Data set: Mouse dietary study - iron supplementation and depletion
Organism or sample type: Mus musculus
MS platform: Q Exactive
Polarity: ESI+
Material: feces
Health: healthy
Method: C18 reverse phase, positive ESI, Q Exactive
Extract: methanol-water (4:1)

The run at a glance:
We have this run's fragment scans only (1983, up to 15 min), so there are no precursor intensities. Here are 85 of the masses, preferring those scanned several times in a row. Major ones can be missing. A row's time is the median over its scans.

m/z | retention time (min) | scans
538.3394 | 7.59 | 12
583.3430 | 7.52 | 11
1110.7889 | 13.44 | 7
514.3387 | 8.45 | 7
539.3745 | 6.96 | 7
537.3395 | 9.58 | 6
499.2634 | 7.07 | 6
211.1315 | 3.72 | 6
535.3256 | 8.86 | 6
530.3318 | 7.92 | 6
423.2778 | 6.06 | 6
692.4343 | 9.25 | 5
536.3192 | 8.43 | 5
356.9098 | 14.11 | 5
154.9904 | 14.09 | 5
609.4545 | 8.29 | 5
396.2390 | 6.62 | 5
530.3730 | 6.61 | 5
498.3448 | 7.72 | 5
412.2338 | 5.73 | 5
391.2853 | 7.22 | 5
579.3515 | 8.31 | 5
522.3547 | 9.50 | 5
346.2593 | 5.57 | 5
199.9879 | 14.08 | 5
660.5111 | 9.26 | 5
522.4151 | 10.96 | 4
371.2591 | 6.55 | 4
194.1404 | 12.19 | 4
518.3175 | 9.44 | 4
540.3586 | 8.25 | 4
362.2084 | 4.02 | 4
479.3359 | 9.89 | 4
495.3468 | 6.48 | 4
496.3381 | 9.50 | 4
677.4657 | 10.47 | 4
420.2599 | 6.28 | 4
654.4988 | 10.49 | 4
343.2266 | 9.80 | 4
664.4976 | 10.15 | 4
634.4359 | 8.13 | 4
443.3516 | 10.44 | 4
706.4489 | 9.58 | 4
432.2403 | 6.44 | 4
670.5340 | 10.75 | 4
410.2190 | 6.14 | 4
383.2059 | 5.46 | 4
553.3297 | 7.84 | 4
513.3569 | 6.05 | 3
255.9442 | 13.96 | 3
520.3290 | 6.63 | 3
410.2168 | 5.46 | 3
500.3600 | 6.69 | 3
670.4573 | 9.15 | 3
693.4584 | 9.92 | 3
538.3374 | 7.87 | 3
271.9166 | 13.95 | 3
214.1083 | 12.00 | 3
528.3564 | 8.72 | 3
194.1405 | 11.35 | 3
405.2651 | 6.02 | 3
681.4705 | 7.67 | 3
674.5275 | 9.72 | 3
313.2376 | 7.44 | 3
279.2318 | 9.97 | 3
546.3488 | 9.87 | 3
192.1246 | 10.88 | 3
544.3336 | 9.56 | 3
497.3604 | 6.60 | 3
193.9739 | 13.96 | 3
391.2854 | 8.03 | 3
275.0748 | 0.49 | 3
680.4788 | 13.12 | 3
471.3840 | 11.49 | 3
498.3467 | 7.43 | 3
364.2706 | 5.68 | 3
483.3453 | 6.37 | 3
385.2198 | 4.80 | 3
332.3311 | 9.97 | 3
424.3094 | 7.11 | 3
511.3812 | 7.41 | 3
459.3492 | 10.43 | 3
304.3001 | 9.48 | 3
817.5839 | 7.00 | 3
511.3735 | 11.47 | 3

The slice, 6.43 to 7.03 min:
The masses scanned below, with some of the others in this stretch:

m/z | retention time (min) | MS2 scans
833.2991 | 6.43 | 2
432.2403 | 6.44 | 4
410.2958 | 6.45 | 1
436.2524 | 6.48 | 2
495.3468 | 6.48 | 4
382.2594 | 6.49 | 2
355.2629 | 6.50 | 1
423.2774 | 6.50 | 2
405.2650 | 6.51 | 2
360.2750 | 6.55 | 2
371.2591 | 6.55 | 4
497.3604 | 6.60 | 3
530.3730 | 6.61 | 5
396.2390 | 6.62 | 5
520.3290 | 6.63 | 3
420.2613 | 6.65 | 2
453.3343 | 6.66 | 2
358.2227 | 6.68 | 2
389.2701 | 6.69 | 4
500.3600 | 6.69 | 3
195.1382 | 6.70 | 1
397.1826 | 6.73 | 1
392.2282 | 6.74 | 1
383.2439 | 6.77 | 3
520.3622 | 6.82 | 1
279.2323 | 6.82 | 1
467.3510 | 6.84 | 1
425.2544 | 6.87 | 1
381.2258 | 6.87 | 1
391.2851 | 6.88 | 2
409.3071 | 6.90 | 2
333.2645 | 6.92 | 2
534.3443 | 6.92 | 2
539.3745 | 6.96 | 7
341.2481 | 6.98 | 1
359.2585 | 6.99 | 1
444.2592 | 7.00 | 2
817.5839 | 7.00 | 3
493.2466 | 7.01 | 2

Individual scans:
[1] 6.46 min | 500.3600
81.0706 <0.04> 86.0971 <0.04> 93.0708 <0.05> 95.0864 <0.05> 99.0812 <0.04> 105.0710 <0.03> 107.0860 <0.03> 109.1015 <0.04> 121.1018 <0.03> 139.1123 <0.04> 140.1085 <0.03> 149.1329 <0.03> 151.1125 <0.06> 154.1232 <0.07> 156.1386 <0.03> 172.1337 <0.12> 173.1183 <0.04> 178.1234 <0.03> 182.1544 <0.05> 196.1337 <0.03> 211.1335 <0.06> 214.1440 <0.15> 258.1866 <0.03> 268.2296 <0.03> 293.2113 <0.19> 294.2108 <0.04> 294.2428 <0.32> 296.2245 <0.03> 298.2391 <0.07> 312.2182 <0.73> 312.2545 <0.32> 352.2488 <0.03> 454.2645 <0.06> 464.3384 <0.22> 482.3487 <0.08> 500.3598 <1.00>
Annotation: Best ion formula, uncertain: C27H50NO7+. A better scan would help confirm this.
Peak assignments: 81.0706 C6H9+; 86.0971 C5H12N+; 93.0708 C7H9+; 95.0864 C7H11+; 99.0812 C6H11O+; 107.0860 C8H11+; 109.1015 C8H13+; 139.1123 C9H15O+; 140.1085 C8H14NO+; 149.1329 C11H17+; 151.1125 C10H15O+; 154.1232 C9H16NO+; 172.1337 C9H18NO2+; 173.1183 C9H17O3+; 178.1234 C11H16NO+; 182.1544 C11H20NO+; 196.1337 C11H18NO2+; 211.1335 C12H19O3+; 214.1440 C11H20NO3+; 258.1866 C17H24NO+; 268.2296 C16H30NO2+; 293.2113 C18H29O3+; 294.2428 C18H32NO2+; 298.2391 C17H32NO3+; 312.2182 C17H30NO4+; 312.2545 C18H34NO3+; 352.2488 C20H34NO4+; 464.3384 C27H46NO5+ (loss of 2 H2O); 482.3487 C27H48NO6+ (loss of H2O); 500.3598 C27H50NO7+ precursor

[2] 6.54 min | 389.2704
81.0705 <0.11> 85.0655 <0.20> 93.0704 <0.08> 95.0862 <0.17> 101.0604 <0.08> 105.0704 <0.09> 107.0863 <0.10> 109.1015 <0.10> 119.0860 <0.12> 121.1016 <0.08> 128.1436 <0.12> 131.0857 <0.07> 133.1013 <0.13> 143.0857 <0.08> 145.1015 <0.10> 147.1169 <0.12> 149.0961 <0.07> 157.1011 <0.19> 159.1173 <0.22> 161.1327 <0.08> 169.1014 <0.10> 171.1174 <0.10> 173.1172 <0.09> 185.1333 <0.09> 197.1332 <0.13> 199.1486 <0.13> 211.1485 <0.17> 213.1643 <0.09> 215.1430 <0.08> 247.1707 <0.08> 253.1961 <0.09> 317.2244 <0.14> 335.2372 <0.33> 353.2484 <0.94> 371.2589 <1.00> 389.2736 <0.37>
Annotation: C24H37O4+; most likely C24H40O6 as [M+H-2H2O]+. No structure assigned.
Chance of each structure: 3beta,7alpha,12alpha-Trihydroxychol-5-en-24-oic Acid, CC(CCC(=O)O)C1CCC2C3C(O)C=C4CC(O)CCC4(C)C3CC(O)C12C as [M+H-H2O]+ (11%); CC(CCC(=O)O)C1CCC2C3C(O)C(O)C4CC(O)CCC4(C)C3CC(O)C12C as [M+H-2H2O]+ (5%); CC(CCC(=O)O)C1CCC2C3C(=O)C(O)C4CC(O)CCC4(C)C3CCC12C as [M+H-H2O]+ (4%); not listed (80%)
Peak assignments: 81.0705 C6H9+; 85.0655 C5H9O+; 93.0704 C7H9+; 95.0862 C7H11+; 101.0604 C5H9O2+; 105.0704 C8H9+; 107.0863 C8H11+; 109.1015 C8H13+; 119.0860 C9H11+; 121.1016 C9H13+; 131.0857 C10H11+; 133.1013 C10H13+; 143.0857 C11H11+; 145.1015 C11H13+; 147.1169 C11H15+; 149.0961 C10H13O+; 157.1011 C12H13+; 159.1173 C12H15+; 161.1327 C12H17+; 169.1014 C13H13+; 171.1174 C13H15+; 173.1172 C9H17O3+; 185.1333 C14H17+; 197.1332 C15H17+; 199.1486 C15H19+; 211.1485 C16H19+; 213.1643 C16H21+; 215.1430 C15H19O+; 247.1707 C16H23O2+; 253.1961 C19H25+; 335.2372 C24H31O+ (loss of 3 H2O); 353.2484 C24H33O2+ (loss of 2 H2O); 371.2589 C24H35O3+ (loss of H2O); 389.2736 C24H37O4+ precursor

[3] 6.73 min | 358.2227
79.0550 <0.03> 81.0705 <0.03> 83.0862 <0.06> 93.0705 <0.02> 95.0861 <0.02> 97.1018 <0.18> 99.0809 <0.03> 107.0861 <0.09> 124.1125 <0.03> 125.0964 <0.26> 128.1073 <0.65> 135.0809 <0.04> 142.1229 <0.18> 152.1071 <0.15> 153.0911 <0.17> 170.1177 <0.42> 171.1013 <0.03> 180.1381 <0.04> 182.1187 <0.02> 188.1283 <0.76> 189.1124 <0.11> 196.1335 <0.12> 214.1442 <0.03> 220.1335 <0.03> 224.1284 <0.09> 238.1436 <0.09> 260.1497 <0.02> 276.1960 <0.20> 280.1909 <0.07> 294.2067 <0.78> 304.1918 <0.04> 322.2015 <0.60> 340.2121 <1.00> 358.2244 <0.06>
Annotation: The ion is C18H32NO6+.
Peak assignments: 83.0862 C6H11+; 97.1018 C7H13+; 107.0861 C8H11+; 125.0964 C8H13O+; 128.1073 C7H14NO+; 135.0809 C9H11O+; 142.1229 C8H16NO+; 152.1071 C9H14NO+; 153.0911 C9H13O2+; 170.1177 C9H16NO2+; 180.1381 C11H18NO+; 188.1283 C9H18NO3+; 189.1124 C9H17O4+; 196.1335 C11H18NO2+; 224.1284 C12H18NO3+; 238.1436 C13H20NO3+; 276.1960 C17H26NO2+; 280.1909 C16H26NO3+ (loss of C2H6O3); 294.2067 C17H28NO3+ (loss of CH2O2 + H2O); 304.1918 C18H26NO3+ (loss of 3 H2O); 322.2015 C18H28NO4+ (loss of 2 H2O); 340.2121 C18H30NO5+ (loss of H2O); 358.2244 C18H32NO6+ precursor

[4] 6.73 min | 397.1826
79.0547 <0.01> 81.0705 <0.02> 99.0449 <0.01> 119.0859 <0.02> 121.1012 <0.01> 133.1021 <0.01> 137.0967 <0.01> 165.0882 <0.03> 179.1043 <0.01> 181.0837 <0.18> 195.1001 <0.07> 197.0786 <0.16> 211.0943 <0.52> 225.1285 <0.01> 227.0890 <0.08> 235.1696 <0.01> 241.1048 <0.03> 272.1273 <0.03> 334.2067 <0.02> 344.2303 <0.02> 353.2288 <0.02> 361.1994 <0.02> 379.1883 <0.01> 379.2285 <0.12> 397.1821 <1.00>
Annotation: Formula candidates: C16H33N2O5S2+, score 0.12.

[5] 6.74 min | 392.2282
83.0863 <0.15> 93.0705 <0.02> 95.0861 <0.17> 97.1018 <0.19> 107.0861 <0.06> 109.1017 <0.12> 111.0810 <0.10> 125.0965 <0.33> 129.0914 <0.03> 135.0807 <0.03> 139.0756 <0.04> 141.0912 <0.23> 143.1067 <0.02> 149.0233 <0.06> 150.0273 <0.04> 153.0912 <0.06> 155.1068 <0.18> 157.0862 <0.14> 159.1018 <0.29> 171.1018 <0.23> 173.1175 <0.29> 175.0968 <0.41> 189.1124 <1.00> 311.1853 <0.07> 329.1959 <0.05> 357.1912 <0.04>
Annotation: C18H34NO8+; most likely C18H30O8 as [M+NH4]+. No structure assigned.
Chance of each structure for C18H30O8 [M+NH4]+: O=C(O)CCCCCCCC(=O)OCOC(=O)CCCCCCC(=O)O (in silico) (22%); 9-(8-carboxyoctanoylperoxy)-9-oxononanoic acid, O=C(O)CCCCCCCC(=O)OOC(=O)CCCCCCCC(=O)O (6%); not listed (72%)
Peak assignments: 83.0863 C6H11+; 95.0861 C7H11+; 97.1018 C7H13+; 107.0861 C8H11+; 109.1017 C8H13+; 111.0810 C7H11O+; 125.0965 C8H13O+; 141.0912 C8H13O2+; 149.0233 C8H5O3+; 153.0912 C9H13O2+; 155.1068 C9H15O2+; 157.0862 C8H13O3+; 159.1018 C8H15O3+; 171.1018 C9H15O3+; 173.1175 C9H17O3+; 175.0968 C8H15O4+; 189.1124 C9H17O4+; 311.1853 C17H27O5+; 329.1959 C17H29O6+ (loss of CH5NO2); 357.1912 C18H29O7+ (loss of H2O + NH3)

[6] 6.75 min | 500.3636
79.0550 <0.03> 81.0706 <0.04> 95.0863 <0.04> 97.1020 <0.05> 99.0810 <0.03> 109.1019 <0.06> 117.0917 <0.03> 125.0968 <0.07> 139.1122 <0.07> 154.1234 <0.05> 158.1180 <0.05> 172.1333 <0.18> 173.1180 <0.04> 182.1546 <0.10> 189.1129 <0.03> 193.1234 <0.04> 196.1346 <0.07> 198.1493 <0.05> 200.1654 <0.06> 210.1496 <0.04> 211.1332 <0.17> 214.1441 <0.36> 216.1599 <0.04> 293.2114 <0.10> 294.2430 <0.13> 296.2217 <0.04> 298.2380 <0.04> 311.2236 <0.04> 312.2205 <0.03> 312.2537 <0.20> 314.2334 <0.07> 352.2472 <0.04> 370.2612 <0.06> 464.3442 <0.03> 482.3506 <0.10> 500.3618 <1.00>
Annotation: Small ions: 154.1234 C9H16NO+, 125.0968 C8H13O+, 117.0917 C6H13O2+, 109.1019 C8H13+, 99.0810 C6H11O+, 97.1020 C7H13+, 95.0863 C7H11+, 81.0706 C6H9+, 79.0550 C6H7+.

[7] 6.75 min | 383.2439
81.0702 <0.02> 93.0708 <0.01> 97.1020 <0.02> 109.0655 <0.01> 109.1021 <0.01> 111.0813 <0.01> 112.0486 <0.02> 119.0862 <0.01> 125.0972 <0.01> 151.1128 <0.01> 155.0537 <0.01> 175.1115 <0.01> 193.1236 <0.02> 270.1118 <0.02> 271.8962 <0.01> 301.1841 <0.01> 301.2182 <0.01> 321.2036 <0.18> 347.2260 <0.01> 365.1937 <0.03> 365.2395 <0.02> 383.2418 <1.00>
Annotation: Small ions: 151.1128 C10H15O+, 125.0972 C8H13O+, 119.0862 C9H11+, 111.0813 C7H11O+, 109.1021 C8H13+, 109.0655 C7H9O+, 97.1020 C7H13+, 93.0708 C7H9+, 81.0702 C6H9+.

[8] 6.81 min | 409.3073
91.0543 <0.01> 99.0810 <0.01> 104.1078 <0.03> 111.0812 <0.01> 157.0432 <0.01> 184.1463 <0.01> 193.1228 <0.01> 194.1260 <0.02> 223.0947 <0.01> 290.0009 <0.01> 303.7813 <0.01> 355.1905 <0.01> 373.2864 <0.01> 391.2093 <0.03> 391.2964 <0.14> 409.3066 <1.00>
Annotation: Best ion formula, uncertain: C23H41N2O4+.
Chance of each structure for C23H40N2O4 [M+H]+: 1-(4-nitrophenyl)-2-(tetradecylamino)propane-1,3-diol, CCCCCCCCCCCCCCNC(CO)C(O)c1ccc([N+](=O)[O-])cc1 (39%); COCCC(=O)NC1CCC2(C)CCC(C(C)C(=O)N3CCCC3)C(O)C2C1C (6%); COCC(=O)NC1CCC2(C)CCC(C(C)C(=O)N3CCCCC3)C(O)C2C1C (3%); not listed (52%)
Peak assignments: 91.0543 C7H7+; 99.0810 C6H11O+; 104.1078 C5H14NO+; 111.0812 C7H11O+; 193.1228 C12H17O2+; 373.2864 C23H37N2O2+ (loss of 2 H2O); 391.2964 C23H39N2O3+ (loss of H2O); 409.3066 C23H41N2O4+ precursor

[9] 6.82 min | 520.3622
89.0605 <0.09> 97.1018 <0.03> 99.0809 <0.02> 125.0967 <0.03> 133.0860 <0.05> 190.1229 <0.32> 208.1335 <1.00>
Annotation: Small ions: 89.0605 C4H9O2+. Formula candidates: C30H50NO6+, score 0.47.

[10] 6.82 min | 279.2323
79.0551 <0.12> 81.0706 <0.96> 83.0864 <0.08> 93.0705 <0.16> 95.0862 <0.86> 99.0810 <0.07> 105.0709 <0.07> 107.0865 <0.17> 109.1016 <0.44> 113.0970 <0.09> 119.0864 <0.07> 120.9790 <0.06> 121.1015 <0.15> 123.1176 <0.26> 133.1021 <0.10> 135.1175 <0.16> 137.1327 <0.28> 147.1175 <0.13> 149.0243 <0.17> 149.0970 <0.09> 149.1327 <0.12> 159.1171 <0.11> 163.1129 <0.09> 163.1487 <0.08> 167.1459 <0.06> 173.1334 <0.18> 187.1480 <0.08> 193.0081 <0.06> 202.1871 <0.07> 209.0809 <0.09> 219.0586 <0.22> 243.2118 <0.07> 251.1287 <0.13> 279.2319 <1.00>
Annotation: Likely the lipid FA 18:3 (C18H30O2, [M+H]+).
Peak assignments: 79.0551 C6H7+; 81.0706 C6H9+; 83.0864 C6H11+; 93.0705 C7H9+; 95.0862 C7H11+; 99.0810 C6H11O+; 105.0709 C8H9+; 107.0865 C8H11+; 109.1016 C8H13+; 113.0970 C7H13O+; 119.0864 C9H11+; 121.1015 C9H13+; 123.1176 C9H15+; 133.1021 C10H13+; 135.1175 C10H15+; 137.1327 C10H17+; 147.1175 C11H15+; 149.0970 C10H13O+; 149.1327 C11H17+; 163.1129 C11H15O+; 163.1487 C12H19+; 243.2118 C18H27+ (loss of 2 H2O); 279.2319 C18H31O2+ precursor

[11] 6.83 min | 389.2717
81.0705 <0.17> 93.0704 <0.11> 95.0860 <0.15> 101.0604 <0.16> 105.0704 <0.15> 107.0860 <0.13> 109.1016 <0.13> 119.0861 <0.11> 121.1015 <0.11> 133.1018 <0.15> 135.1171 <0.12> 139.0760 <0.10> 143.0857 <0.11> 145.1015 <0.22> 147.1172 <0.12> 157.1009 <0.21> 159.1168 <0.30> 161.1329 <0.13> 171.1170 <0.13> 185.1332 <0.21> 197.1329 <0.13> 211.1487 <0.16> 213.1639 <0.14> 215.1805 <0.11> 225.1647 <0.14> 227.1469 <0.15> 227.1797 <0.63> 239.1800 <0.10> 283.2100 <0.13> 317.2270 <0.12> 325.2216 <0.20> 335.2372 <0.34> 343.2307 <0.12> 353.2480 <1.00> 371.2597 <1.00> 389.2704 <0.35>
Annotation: The ion is C24H37O4+. Likely class: Steroids and steroid derivatives.
Peak assignments: 81.0705 C6H9+; 93.0704 C7H9+; 95.0860 C7H11+; 101.0604 C5H9O2+; 105.0704 C8H9+; 107.0860 C8H11+; 109.1016 C8H13+; 119.0861 C9H11+; 121.1015 C9H13+; 133.1018 C10H13+; 135.1171 C10H15+; 139.0760 C8H11O2+; 143.0857 C11H11+; 145.1015 C11H13+; 147.1172 C11H15+; 157.1009 C12H13+; 159.1168 C12H15+; 161.1329 C12H17+; 171.1170 C13H15+; 185.1332 C14H17+; 197.1329 C15H17+; 211.1487 C16H19+; 213.1639 C16H21+; 215.1805 C16H23+; 225.1647 C17H21+; 227.1797 C17H23+; 239.1800 C18H23+; 317.2270 C24H29+; 335.2372 C24H31O+ (loss of 3 H2O); 353.2480 C24H33O2+ (loss of 2 H2O); 371.2597 C24H35O3+ (loss of H2O); 389.2704 C24H37O4+ precursor

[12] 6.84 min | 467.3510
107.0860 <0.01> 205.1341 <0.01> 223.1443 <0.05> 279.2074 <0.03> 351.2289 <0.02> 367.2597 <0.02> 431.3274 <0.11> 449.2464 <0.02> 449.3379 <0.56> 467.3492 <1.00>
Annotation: Best ion formula, uncertain: C26H47N2O5+.
Peak assignments: 223.1443 C12H19N2O2+; 279.2074 C16H27N2O2+; 351.2289 C19H31N2O4+; 431.3274 C26H43N2O3+ (loss of 2 H2O); 449.3379 C26H45N2O4+ (loss of H2O); 467.3492 C26H47N2O5+ precursor

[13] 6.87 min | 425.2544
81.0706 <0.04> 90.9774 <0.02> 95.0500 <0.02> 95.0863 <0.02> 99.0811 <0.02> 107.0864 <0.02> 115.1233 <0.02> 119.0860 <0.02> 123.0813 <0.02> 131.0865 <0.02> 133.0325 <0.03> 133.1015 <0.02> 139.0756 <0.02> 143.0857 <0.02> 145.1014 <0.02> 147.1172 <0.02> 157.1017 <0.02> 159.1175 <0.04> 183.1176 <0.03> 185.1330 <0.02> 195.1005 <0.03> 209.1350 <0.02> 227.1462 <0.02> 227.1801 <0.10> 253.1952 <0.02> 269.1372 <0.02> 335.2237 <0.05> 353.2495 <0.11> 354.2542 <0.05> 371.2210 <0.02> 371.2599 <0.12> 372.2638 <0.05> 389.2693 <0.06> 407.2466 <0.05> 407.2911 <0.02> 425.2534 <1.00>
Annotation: Losses from the precursor: H2O to 407.2466. Small ions: 159.1175 C12H15+, 157.1017 C12H13+, 147.1172 C11H15+, 145.1014 C11H13+, 143.0857 C11H11+, 133.1015 C10H13+, 131.0865 C10H11+, 123.0813 C8H11O+, 119.0860 C9H11+, 115.1233 C6H15N2+, 107.0864 C8H11+, 99.0811 C6H11O+, 95.0863 C7H11+, 95.0500 C6H7O+, 81.0706 C6H9+. Formula candidates: C24H33N4O3+, score 0.23.

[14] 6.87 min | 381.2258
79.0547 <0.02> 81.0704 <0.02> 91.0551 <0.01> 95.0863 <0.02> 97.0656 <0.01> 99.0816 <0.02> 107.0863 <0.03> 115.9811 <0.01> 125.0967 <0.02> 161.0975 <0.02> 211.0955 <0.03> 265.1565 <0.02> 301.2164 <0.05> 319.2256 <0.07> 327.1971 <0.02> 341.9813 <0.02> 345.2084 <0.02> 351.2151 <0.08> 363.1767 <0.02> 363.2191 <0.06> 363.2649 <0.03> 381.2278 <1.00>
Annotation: Losses from the precursor: CH2O to 351.2151. Small ions: 107.0863 C8H11+, 99.0816 C6H11O+, 97.0656 C6H9O+, 95.0863 C7H11+, 91.0551 C7H7+, 81.0704 C6H9+, 79.0547 C6H7+. Commonly read as 91.0551 (benzyl or tropylium), though other structures fit.

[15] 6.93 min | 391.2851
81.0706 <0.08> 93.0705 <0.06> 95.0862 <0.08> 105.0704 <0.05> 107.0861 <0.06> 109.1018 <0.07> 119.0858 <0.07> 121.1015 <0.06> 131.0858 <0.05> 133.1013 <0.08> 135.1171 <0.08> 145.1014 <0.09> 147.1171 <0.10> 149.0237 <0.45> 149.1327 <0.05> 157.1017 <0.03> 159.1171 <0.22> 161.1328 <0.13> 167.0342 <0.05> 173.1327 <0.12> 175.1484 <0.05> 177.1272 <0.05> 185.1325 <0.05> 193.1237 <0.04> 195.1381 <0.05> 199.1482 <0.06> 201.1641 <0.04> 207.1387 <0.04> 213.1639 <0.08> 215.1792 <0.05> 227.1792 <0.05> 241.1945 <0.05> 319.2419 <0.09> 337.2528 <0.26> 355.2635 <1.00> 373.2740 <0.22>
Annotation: The ion is C24H39O4+.
Peak assignments: 81.0706 C6H9+; 93.0705 C7H9+; 95.0862 C7H11+; 105.0704 C8H9+; 107.0861 C8H11+; 109.1018 C8H13+; 119.0858 C9H11+; 121.1015 C9H13+; 131.0858 C10H11+; 133.1013 C10H13+; 135.1171 C10H15+; 145.1014 C11H13+; 147.1171 C11H15+; 149.0237 C8H5O3+; 149.1327 C11H17+; 159.1171 C12H15+; 161.1328 C12H17+; 167.0342 C8H7O4+; 173.1327 C13H17+; 175.1484 C13H19+; 177.1272 C12H17O+; 185.1325 C14H17+; 195.1381 C12H19O2+; 199.1482 C15H19+; 207.1387 C13H19O2+; 213.1639 C16H21+; 215.1792 C16H23+; 227.1792 C17H23+; 319.2419 C24H31+; 337.2528 C24H33O+ (loss of 3 H2O); 355.2635 C24H35O2+ (loss of 2 H2O); 373.2740 C24H37O3+ (loss of H2O)

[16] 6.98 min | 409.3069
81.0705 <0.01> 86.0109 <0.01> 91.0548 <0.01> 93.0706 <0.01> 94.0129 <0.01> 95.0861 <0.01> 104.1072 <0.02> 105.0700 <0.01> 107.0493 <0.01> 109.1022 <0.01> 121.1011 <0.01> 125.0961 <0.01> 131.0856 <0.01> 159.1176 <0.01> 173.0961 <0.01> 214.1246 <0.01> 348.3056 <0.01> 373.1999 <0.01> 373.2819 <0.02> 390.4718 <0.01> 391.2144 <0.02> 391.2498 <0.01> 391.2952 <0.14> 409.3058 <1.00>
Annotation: C23H41N2O4+; most likely C23H40N2O4 as [M+H]+. No structure assigned.
Chance of each structure for C23H40N2O4 [M+H]+: 1-(4-nitrophenyl)-2-(tetradecylamino)propane-1,3-diol, CCCCCCCCCCCCCCNC(CO)C(O)c1ccc([N+](=O)[O-])cc1 (39%); CC(=NOCCN)C1(O)CCC2(O)C3CCC4CC(O)CCC4(C)C3CCC12C (5%); not listed (56%)
Peak assignments: 81.0705 C6H9+; 91.0548 C7H7+; 93.0706 C7H9+; 95.0861 C7H11+; 104.1072 C5H14NO+; 105.0700 C8H9+; 107.0493 C7H7O+; 109.1022 C8H13+; 121.1011 C9H13+; 125.0961 C8H13O+; 131.0856 C10H11+; 159.1176 C12H15+; 173.0961 C12H13O+; 214.1246 C14H16NO+; 391.2952 C23H39N2O3+ (loss of H2O); 409.3058 C23H41N2O4+ precursor

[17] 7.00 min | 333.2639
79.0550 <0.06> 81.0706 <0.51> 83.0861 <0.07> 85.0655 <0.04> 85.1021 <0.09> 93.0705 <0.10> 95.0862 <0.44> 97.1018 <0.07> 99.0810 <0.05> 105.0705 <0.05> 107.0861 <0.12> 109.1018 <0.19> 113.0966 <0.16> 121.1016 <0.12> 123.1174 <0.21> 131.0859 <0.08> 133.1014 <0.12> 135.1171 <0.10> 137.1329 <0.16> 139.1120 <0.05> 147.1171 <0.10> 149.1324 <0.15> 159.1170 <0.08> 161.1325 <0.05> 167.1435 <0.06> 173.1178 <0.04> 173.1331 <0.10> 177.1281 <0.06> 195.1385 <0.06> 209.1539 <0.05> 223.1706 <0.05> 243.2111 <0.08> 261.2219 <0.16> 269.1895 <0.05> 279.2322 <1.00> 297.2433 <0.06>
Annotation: C18H37O5+; most likely C18H36O5 as [M+H]+. No structure assigned.
Chance of each structure for C18H36O5 [M+H]+: CCCCCC(O)C(O)CC(O)CCCCCCCCC(=O)O (in silico) (5%); 9,10,13-trihydroxystearic acid, CCCCCC(O)CCC(O)C(O)CCCCCCCC(=O)O (4%); 9,12,13-trihydroxyoctadecanoic acid, CCCCCC(O)C(O)CCC(O)CCCCCCCC(=O)O (in silico) (3%); not listed (88%)
Peak assignments: 79.0550 C6H7+; 81.0706 C6H9+; 83.0861 C6H11+; 85.0655 C5H9O+; 85.1021 C6H13+; 93.0705 C7H9+; 95.0862 C7H11+; 97.1018 C7H13+; 99.0810 C6H11O+; 105.0705 C8H9+; 107.0861 C8H11+; 109.1018 C8H13+; 113.0966 C7H13O+; 121.1016 C9H13+; 123.1174 C9H15+; 131.0859 C10H11+; 133.1014 C10H13+; 135.1171 C10H15+; 137.1329 C10H17+; 139.1120 C9H15O+; 147.1171 C11H15+; 149.1324 C11H17+; 159.1170 C12H15+; 161.1325 C12H17+; 167.1435 C11H19O+; 173.1178 C9H17O3+; 173.1331 C13H17+; 177.1281 C12H17O+; 243.2111 C18H27+; 261.2219 C18H29O+; 279.2322 C18H31O2+ (loss of 3 H2O); 297.2433 C18H33O3+ (loss of 2 H2O)

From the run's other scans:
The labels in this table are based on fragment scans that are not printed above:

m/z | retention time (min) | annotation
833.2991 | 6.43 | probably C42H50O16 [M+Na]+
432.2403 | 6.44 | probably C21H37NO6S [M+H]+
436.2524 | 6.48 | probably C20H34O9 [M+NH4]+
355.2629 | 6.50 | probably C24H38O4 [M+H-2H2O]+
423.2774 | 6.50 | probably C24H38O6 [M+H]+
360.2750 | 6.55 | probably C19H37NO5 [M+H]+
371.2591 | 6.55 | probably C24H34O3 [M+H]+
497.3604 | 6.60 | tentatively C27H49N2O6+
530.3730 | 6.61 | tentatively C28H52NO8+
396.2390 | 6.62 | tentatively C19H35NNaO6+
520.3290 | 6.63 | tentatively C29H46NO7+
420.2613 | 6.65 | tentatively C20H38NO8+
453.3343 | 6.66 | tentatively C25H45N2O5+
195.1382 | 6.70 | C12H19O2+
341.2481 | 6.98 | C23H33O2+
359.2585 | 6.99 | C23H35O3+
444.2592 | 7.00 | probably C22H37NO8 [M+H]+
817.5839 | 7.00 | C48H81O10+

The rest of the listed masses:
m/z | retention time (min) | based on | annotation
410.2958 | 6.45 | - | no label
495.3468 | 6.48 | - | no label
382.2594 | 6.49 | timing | probably [M+Na]+ of the molecule that gives 360.2750 (C19H37NO5)
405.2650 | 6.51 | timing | probably [M+H-H2O]+ of the molecule that gives 423.2774 (C24H38O6)
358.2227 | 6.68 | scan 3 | C18H32NO6+
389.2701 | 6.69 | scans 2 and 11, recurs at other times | probably C24H40O6 [M+H-2H2O]+ (perhaps background, or a peak's tail)
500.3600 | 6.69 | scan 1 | tentatively C27H50NO7+
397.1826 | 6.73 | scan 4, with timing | probably [M+Na]+ of the molecule that gives 392.2282 (C18H30O8)
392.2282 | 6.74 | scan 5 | probably C18H30O8 [M+NH4]+
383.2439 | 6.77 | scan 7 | no label
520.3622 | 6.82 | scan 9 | no label
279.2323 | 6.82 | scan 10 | likely FA 18:3, C18H30O2 [M+H]+
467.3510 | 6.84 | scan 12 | tentatively C26H47N2O5+
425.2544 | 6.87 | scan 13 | no label
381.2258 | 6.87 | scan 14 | no label
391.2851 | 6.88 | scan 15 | C24H39O4+
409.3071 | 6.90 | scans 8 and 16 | probably C23H40N2O4 [M+H]+
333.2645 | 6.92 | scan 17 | probably C18H36O5 [M+H]+
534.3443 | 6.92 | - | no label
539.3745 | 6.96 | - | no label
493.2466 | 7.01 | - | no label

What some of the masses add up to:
- At 6.50 min, 2 masses probably come from one molecule, C24H38O6: 423.2774 [M+H]+ and 405.2650 [M+H-H2O]+.
- At 6.55 min, 2 masses probably come from one molecule, C19H37NO5: 360.2750 [M+H]+ and 382.2594 [M+Na]+.
- At 6.74 min, 2 masses probably come from one molecule, C18H30O8: 392.2282 [M+NH4]+ and 397.1826 [M+Na]+.